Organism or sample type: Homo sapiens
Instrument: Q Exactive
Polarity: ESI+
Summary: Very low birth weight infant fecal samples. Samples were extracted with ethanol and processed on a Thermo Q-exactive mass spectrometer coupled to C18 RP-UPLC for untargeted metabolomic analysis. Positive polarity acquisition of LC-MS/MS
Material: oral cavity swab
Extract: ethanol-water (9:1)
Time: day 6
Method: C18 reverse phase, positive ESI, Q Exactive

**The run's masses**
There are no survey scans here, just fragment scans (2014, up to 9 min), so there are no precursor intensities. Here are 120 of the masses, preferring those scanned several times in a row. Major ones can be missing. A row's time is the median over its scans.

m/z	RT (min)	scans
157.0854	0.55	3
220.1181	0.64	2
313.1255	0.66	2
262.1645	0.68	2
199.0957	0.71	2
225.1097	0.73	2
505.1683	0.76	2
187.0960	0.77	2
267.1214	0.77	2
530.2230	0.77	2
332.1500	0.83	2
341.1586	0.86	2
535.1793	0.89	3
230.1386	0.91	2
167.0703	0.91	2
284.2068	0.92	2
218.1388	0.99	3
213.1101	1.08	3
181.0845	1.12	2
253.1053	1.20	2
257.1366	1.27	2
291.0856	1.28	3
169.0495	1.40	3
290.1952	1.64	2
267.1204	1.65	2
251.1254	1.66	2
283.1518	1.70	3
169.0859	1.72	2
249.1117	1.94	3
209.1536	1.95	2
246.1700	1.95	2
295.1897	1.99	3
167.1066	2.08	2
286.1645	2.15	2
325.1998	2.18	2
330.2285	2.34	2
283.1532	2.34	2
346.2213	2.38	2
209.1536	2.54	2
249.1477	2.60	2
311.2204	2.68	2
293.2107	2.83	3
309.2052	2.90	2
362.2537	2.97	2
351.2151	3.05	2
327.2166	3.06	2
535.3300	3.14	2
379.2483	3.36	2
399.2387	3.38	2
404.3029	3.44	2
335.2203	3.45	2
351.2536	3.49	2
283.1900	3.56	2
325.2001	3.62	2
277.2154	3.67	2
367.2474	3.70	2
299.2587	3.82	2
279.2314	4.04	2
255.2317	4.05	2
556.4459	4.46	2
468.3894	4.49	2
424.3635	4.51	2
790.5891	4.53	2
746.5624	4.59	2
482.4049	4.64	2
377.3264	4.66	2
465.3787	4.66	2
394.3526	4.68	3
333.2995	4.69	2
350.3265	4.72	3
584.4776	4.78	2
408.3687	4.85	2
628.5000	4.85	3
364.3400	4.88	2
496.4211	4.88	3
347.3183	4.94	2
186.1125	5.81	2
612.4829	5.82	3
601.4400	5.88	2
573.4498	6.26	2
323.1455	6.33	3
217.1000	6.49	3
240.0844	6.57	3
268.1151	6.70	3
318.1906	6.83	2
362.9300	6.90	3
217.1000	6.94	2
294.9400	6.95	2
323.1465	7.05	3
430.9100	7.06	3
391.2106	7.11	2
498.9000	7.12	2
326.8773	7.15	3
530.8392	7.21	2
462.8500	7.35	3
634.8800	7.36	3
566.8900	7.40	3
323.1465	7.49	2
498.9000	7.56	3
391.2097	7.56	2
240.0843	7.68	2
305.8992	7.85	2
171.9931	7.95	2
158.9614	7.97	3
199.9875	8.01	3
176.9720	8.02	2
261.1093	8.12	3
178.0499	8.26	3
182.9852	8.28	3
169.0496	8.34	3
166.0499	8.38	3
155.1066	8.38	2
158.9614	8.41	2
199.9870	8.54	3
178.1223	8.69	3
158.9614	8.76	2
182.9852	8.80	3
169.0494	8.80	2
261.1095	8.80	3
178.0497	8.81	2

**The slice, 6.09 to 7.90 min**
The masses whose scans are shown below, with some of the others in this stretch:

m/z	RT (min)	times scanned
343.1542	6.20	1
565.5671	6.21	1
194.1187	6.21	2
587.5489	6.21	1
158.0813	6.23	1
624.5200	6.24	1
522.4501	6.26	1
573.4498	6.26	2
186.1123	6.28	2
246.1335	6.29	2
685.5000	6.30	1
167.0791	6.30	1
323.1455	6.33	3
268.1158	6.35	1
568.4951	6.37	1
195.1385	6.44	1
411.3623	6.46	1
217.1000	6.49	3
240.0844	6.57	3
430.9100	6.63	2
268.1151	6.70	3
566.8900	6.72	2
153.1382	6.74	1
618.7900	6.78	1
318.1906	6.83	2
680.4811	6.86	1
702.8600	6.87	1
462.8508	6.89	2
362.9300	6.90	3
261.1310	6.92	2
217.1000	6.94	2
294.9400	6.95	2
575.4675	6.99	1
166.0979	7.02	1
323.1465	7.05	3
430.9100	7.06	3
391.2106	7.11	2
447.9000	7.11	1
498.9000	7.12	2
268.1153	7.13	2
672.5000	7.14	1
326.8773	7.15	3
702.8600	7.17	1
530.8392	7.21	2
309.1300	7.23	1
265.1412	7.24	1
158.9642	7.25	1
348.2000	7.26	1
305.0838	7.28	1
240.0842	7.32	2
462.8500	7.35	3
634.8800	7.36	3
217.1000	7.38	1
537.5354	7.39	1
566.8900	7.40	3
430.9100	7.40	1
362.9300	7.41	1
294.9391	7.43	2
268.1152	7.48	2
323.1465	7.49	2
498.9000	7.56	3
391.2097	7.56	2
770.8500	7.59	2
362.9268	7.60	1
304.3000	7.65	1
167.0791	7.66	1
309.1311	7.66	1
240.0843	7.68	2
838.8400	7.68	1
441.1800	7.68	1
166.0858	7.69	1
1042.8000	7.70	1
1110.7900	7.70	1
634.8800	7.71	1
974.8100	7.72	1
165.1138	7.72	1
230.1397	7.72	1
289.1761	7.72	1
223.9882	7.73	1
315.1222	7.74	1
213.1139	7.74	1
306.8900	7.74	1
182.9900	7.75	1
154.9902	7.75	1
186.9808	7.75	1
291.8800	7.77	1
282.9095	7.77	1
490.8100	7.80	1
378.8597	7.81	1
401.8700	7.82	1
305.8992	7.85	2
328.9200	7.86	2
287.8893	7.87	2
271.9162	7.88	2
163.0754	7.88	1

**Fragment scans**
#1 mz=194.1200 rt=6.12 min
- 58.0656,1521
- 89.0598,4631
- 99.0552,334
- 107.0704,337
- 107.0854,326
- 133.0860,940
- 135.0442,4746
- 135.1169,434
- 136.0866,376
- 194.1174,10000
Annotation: Likely formula C11H15NO2 ([M+H]+, ion C11H16NO2+). (p = 0.80).
Peak assignments: 58.0656 C3H8N+; 107.0854 C8H11+; 135.0442 C8H7O2+; 135.1169 C10H15+; 194.1174 C11H16NO2+ precursor

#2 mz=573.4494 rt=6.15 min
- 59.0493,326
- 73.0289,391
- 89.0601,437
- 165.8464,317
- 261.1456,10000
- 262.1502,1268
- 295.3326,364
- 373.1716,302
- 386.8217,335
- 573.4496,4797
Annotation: Tentative composition C36H61O5+. This scan alone may not settle the call. Much of the strong signal is not assigned to this ion.

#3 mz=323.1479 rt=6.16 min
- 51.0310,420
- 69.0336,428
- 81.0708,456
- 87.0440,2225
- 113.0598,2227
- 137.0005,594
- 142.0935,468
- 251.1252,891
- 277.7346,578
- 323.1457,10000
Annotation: Tentative composition C15H24NaO6+. This scan alone may not settle the call. (p = 0.66).
Peak assignments: 69.0336 C4H5O+; 81.0708 C6H9+; 87.0440 C4H7O2+; 113.0598 C6H9O2+; 251.1252 C12H20NaO4+; 323.1457 C15H24NaO6+ precursor

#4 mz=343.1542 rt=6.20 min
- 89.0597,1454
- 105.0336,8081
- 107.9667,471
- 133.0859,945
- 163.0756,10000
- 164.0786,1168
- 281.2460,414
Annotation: Tentatively Di(propylene glycol) dibenzoate, CC(COCC(C)OC(=O)c1ccccc1)OC(=O)c1ccccc1 (C20H22O5, [M+H]+). (p = 0.60). Likely class: Benzene and substituted derivatives.
Possible structures for C20H22O5 [M+H]+ (probability): 0.60 Di(propylene glycol) dibenzoate, CC(COCC(C)OC(=O)c1ccccc1)OC(=O)c1ccccc1; 0.11 2-(2-benzoyloxypropoxy)propyl benzoate, CC(COC(=O)c1ccccc1)OCC(C)OC(=O)c1ccccc1; 0.10 3-(3-benzoyloxypropoxy)propyl benzoate, O=C(OCCCOCCCOC(=O)c1ccccc1)c1ccccc1; 0.09 2-(1-benzoyloxypropan-2-yloxy)propyl benzoate, CC(COC(=O)c1ccccc1)OC(C)COC(=O)c1ccccc1; 0.10 not listed
Peak assignments: 105.0336 C7H5O+; 163.0756 C10H11O2+

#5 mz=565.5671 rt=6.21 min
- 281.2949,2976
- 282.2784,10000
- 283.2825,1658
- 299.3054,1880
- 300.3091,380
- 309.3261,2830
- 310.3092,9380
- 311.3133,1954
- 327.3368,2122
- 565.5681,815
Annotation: Likely N-[2-(hexadecanoylamino)ethyl]octadecanamide, CCCCCCCCCCCCCCCCCC(=O)NCCNC(=O)CCCCCCCCCCCCCCC or a close isomer (C36H72N2O2, [M+H]+). (p = 0.73). Likely class: Fatty Acyls.
Peak assignments: 281.2949 C18H37N2+; 282.2784 C18H36NO+; 299.3054 C18H39N2O+; 309.3261 C20H41N2+; 310.3092 C20H40NO+; 327.3368 C20H43N2O+; 565.5681 C36H73N2O2+ precursor

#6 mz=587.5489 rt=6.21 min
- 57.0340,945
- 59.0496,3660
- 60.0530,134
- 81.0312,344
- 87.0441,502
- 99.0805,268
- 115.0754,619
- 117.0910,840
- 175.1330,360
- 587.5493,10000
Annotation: Appears at about the same time as scan 5, and the two masses fit one molecule, C36H72N2O2, as [M+H]+ there and [M+Na]+ here. Likely N-[2-(hexadecanoylamino)ethyl]octadecanamide, CCCCCCCCCCCCCCCCCC(=O)NCCNC(=O)CCCCCCCCCCCCCCC or a close isomer (C36H72N2O2, [M+Na]+). (p = 0.73). Likely class: Fatty Acyls. Another ion of the same compound would help confirm this.
Peak assignments: 57.0340 C3H5O+; 59.0496 C3H7O+; 81.0312 C3H6NaO+; 87.0441 C4H7O2+; 99.0805 C6H11O+; 115.0754 C6H11O2+; 117.0910 C6H13O2+; 587.5493 C36H72N2NaO2+ precursor

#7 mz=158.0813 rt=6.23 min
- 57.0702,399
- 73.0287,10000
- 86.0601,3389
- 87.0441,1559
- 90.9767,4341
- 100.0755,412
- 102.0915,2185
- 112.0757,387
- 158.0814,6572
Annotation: Tentative composition C7H12NO3+. (p = 0.81).
Peak assignments: 73.0287 C3H5O2+; 86.0601 C4H8NO+; 87.0441 C4H7O2+; 100.0755 C5H10NO+; 102.0915 C5H12NO+; 158.0814 C7H12NO3+ precursor

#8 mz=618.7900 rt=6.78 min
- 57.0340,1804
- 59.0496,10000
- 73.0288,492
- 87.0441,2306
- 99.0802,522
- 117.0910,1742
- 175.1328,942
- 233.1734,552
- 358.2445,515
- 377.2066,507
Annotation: By mass alone: 87.0441 C4H7O2+, 59.0496 C3H7O+, 57.0340 C3H5O+.

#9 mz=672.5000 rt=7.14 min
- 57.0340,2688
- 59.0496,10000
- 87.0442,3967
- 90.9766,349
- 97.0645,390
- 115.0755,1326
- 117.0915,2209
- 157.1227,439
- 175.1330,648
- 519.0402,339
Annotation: By mass alone: 87.0442 C4H7O2+, 59.0496 C3H7O+, 57.0340 C3H5O+. Formula candidates: C44H66NO4+, score 0.15; C37H71NO7P+, score 0.12; C37H70NO9+, score 0.11.

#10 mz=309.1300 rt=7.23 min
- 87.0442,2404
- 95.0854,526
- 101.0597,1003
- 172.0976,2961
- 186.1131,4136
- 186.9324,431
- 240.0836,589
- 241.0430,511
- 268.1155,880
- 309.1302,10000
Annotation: By mass alone: 95.0854 C7H11+, 87.0442 C4H7O2+. Formula candidates: C11H21N2O8+, score 0.12; C12H25N2O3S2+, score 0.11.

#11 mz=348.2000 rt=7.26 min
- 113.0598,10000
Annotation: Tentative composition C16H30NO7+. (p = 0.74).
Peak assignments: 113.0598 C6H9O2+

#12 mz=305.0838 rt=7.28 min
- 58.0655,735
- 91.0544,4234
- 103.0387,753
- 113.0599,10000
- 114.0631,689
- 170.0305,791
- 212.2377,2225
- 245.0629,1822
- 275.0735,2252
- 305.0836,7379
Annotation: Neutral losses: CH2O to 275.0735, C2H4O2 to 245.0629. By mass alone: 103.0387 C4H7O3+, 91.0544 C7H7+, 58.0655 C3H8N+. Commonly read as 91.0544 (benzyl or tropylium), though other structures fit.

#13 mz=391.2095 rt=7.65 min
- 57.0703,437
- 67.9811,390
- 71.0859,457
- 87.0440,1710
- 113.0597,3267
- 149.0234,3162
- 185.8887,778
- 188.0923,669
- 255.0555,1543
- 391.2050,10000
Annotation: By mass alone: 87.0440 C4H7O2+, 71.0859 C5H11+, 57.0703 C4H9+.

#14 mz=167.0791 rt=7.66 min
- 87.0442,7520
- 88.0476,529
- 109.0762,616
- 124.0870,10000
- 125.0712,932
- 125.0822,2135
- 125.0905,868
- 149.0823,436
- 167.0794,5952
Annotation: By mass alone: 87.0442 C4H7O2+.

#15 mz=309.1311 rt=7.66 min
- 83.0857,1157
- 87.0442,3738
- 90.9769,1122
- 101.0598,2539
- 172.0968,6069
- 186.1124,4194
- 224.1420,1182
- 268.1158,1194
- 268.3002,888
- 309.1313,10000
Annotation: Tentative composition C16H21O6+. This spectrum alone may not be enough to confirm it.

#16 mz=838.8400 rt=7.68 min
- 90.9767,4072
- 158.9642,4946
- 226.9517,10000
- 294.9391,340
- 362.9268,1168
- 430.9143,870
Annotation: Reads as salt cluster ion. This scan alone may not settle the call. (p = 0.80)

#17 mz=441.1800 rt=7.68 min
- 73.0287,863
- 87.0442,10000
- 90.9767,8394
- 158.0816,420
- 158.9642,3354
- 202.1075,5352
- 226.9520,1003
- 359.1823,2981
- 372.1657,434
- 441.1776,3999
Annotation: By mass alone: 87.0442 C4H7O2+, 73.0287 C3H5O2+.

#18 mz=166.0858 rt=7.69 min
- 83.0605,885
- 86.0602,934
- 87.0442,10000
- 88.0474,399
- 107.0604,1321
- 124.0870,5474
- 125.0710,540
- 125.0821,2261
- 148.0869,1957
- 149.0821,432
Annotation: Tentative composition C9H12NO2+.

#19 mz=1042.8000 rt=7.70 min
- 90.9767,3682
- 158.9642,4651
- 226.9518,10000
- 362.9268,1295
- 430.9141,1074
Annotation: Reads as salt cluster ion. (p = 0.90)

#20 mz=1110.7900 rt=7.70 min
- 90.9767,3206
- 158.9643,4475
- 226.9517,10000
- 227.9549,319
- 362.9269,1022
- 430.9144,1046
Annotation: Reads as salt cluster ion. (p = 0.89)

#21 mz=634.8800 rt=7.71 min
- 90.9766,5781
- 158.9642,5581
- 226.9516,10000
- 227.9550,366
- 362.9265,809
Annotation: Reads as salt cluster ion. (p = 0.80)

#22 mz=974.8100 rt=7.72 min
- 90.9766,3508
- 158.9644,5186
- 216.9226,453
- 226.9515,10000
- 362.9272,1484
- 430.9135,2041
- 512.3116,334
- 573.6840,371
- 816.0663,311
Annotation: Reads as salt cluster ion. (p = 0.88)

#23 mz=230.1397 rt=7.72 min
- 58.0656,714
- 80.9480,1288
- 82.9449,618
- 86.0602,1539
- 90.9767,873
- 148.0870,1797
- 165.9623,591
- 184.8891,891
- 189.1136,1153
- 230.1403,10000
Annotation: Composition C12H16N5+; not identified further.

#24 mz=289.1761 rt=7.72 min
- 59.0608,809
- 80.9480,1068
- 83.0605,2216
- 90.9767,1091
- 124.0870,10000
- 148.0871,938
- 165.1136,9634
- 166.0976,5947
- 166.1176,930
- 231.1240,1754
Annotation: By mass alone: 83.0605 C4H7N2+, 59.0608 C2H7N2+. Formula candidates: C14H21N6O+, score 0.15.

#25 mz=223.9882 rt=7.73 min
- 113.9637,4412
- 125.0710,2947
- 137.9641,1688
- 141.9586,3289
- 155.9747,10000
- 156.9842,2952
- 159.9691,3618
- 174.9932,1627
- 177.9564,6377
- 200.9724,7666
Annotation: Reads as inorganic or metal-containing ion. (p = 0.80)

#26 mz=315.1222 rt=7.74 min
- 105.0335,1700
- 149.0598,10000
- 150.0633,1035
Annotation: Likely Diethylene glycol dibenzoate, O=C(OCCOCCOC(=O)c1ccccc1)c1ccccc1 (C18H18O5, [M+H]+). This scan alone may not settle the call. (p = 0.80).
Possible structures for C18H18O5 [M+H]+ (probability): 0.80 Diethylene glycol dibenzoate, O=C(OCCOCCOC(=O)c1ccccc1)c1ccccc1; 0.20 not listed
Peak assignments: 105.0335 C7H5O+ benzoyl; 149.0598 C9H9O2+ (piece *CCOC(=O)c1ccccc1)

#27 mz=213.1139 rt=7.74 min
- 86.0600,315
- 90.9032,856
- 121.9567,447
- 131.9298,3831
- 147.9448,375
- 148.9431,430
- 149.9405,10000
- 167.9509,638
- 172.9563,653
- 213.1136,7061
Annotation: Reads as inorganic or metal-containing ion. (p = 0.80)

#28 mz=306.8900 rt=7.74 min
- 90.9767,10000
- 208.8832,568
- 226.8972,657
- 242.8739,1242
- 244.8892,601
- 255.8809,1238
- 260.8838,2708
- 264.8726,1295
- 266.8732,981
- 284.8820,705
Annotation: Reads as inorganic or metal-containing ion. (p = 0.80)

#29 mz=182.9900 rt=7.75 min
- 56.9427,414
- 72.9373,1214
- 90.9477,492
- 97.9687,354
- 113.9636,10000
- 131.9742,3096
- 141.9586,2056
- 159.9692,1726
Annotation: Reads as inorganic or metal-containing ion. (p = 0.80)

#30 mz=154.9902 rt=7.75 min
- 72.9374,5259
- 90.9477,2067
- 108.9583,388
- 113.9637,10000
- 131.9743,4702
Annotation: Reads as inorganic or metal-containing ion. (p = 0.80)

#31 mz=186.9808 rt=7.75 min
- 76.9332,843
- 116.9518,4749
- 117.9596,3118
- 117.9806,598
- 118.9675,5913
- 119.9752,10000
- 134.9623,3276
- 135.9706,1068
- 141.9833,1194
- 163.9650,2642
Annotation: Reads as inorganic or metal-containing ion. (p = 0.80)

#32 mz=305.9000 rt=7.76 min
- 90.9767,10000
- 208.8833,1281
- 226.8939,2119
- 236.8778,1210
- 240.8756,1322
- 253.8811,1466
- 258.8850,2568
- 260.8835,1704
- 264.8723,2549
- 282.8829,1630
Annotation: Reads as inorganic or metal-containing ion. (p = 0.80)

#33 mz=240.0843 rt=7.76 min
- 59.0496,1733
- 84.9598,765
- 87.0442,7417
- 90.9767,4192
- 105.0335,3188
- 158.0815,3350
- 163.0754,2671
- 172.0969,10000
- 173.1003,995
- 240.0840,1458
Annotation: By mass alone: 87.0442 C4H7O2+, 59.0496 C3H7O+.

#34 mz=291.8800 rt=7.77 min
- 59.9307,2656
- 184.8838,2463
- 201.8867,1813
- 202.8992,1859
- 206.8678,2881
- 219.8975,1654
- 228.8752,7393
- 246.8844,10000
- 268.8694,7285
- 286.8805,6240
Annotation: Reads as inorganic or metal-containing ion. (p = 0.80)

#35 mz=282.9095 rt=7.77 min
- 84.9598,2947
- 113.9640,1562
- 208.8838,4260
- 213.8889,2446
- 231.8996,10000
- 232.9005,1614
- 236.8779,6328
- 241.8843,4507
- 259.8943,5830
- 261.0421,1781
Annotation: Reads as inorganic or metal-containing ion. (p = 0.80)

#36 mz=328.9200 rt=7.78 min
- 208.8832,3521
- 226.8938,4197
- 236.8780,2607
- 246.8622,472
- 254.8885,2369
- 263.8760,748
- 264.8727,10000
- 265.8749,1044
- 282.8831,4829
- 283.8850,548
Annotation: Reads as inorganic or metal-containing ion. (p = 0.80)

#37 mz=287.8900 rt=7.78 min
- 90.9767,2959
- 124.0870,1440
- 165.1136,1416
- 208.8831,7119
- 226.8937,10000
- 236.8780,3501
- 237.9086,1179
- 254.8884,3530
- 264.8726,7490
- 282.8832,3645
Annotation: Reads as inorganic or metal-containing ion. (p = 0.80)

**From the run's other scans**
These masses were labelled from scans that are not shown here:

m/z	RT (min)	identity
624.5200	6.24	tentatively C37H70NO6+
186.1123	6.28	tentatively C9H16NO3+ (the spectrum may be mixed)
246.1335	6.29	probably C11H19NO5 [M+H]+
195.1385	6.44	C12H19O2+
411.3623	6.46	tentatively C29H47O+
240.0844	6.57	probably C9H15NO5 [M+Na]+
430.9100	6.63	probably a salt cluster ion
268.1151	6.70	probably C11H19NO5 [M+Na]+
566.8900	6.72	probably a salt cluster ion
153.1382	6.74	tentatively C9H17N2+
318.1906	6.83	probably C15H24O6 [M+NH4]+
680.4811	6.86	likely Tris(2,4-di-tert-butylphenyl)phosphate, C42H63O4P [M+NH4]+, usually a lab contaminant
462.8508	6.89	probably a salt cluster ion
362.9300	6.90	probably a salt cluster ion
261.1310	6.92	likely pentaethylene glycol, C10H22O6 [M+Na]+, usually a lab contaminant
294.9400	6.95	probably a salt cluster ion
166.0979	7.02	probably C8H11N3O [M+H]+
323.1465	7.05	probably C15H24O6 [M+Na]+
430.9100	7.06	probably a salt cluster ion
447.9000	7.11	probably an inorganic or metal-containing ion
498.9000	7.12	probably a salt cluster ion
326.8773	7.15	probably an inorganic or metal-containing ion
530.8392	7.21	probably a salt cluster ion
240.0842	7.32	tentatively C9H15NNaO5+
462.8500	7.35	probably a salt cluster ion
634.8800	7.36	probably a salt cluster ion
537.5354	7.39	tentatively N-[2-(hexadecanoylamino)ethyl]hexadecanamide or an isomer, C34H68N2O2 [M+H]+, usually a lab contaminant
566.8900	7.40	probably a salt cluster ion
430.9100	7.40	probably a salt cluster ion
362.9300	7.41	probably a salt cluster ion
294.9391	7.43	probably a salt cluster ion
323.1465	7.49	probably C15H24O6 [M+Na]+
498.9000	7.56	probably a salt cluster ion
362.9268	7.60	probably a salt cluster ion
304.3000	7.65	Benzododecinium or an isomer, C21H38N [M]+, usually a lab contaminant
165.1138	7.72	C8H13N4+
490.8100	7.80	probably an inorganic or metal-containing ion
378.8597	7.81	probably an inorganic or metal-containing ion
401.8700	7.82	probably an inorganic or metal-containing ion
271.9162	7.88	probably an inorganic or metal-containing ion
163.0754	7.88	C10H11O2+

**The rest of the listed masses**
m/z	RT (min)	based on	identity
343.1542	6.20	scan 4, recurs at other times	tentatively Di(propylene glycol) dibenzoate, C20H22O5 [M+H]+, usually a lab contaminant (perhaps background, or a peak's tail)
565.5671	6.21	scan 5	likely N-[2-(hexadecanoylamino)ethyl]octadecanamide or an isomer, C36H72N2O2 [M+H]+, usually a lab contaminant
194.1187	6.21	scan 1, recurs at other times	probably C11H15NO2 [M+H]+ (perhaps background, or a peak's tail)
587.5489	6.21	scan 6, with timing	probably [M+Na]+ of the molecule that gives 565.5671 (likely N-[2-(hexadecanoylamino)ethyl]octadecanamide or an isomer), usually a lab contaminant
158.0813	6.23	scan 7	tentatively C7H12NO3+
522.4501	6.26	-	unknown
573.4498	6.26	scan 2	tentatively C36H61O5+ (the spectrum may be mixed)
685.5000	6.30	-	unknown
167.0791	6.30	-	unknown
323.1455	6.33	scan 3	tentatively C15H24NaO6+
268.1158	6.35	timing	probably [M+Na]+ of the molecule that gives 246.1335 (C11H19NO5)
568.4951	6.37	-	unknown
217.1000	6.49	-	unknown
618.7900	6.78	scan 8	unknown
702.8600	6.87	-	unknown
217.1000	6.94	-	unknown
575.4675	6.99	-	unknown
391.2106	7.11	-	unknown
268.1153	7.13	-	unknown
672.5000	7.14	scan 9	unknown
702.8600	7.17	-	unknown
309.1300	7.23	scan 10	unknown
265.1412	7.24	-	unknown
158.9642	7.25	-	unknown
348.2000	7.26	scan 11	tentatively C16H30NO7+
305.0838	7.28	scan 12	unknown
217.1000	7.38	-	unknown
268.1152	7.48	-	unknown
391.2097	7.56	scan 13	unknown
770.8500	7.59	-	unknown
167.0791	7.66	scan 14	unknown
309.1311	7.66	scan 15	tentatively C16H21O6+
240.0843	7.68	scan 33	unknown
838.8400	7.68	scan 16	probably a salt cluster ion
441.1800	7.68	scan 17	unknown
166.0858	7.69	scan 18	tentatively C9H12NO2+
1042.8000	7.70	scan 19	probably a salt cluster ion
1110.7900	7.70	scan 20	probably a salt cluster ion
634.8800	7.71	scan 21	probably a salt cluster ion
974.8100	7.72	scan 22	probably a salt cluster ion
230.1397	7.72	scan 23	probably C12H16N5+
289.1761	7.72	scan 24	unknown
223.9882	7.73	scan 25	probably an inorganic or metal-containing ion
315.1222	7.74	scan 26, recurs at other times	likely Diethylene glycol dibenzoate, C18H18O5 [M+H]+, usually a lab contaminant (perhaps background, or a peak's tail)
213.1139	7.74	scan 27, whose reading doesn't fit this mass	unknown
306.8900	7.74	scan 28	probably an inorganic or metal-containing ion
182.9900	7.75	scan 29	probably an inorganic or metal-containing ion
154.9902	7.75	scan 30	probably an inorganic or metal-containing ion
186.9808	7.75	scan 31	probably an inorganic or metal-containing ion
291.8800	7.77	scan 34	probably an inorganic or metal-containing ion
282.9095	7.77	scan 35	probably an inorganic or metal-containing ion
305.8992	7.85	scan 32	probably an inorganic or metal-containing ion
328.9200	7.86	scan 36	probably an inorganic or metal-containing ion
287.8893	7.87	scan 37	probably an inorganic or metal-containing ion

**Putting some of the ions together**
- At 6.21 min, 2 masses probably come from one molecule, likely N-[2-(hexadecanoylamino)ethyl]octadecanamide or an isomer (C36H72N2O2), usually a lab contaminant: 565.5671 [M+H]+ and 587.5489 [M+Na]+.
- At 6.29 min, 2 masses probably come from one molecule, C11H19NO5: 246.1335 [M+H]+ and 268.1158 [M+Na]+.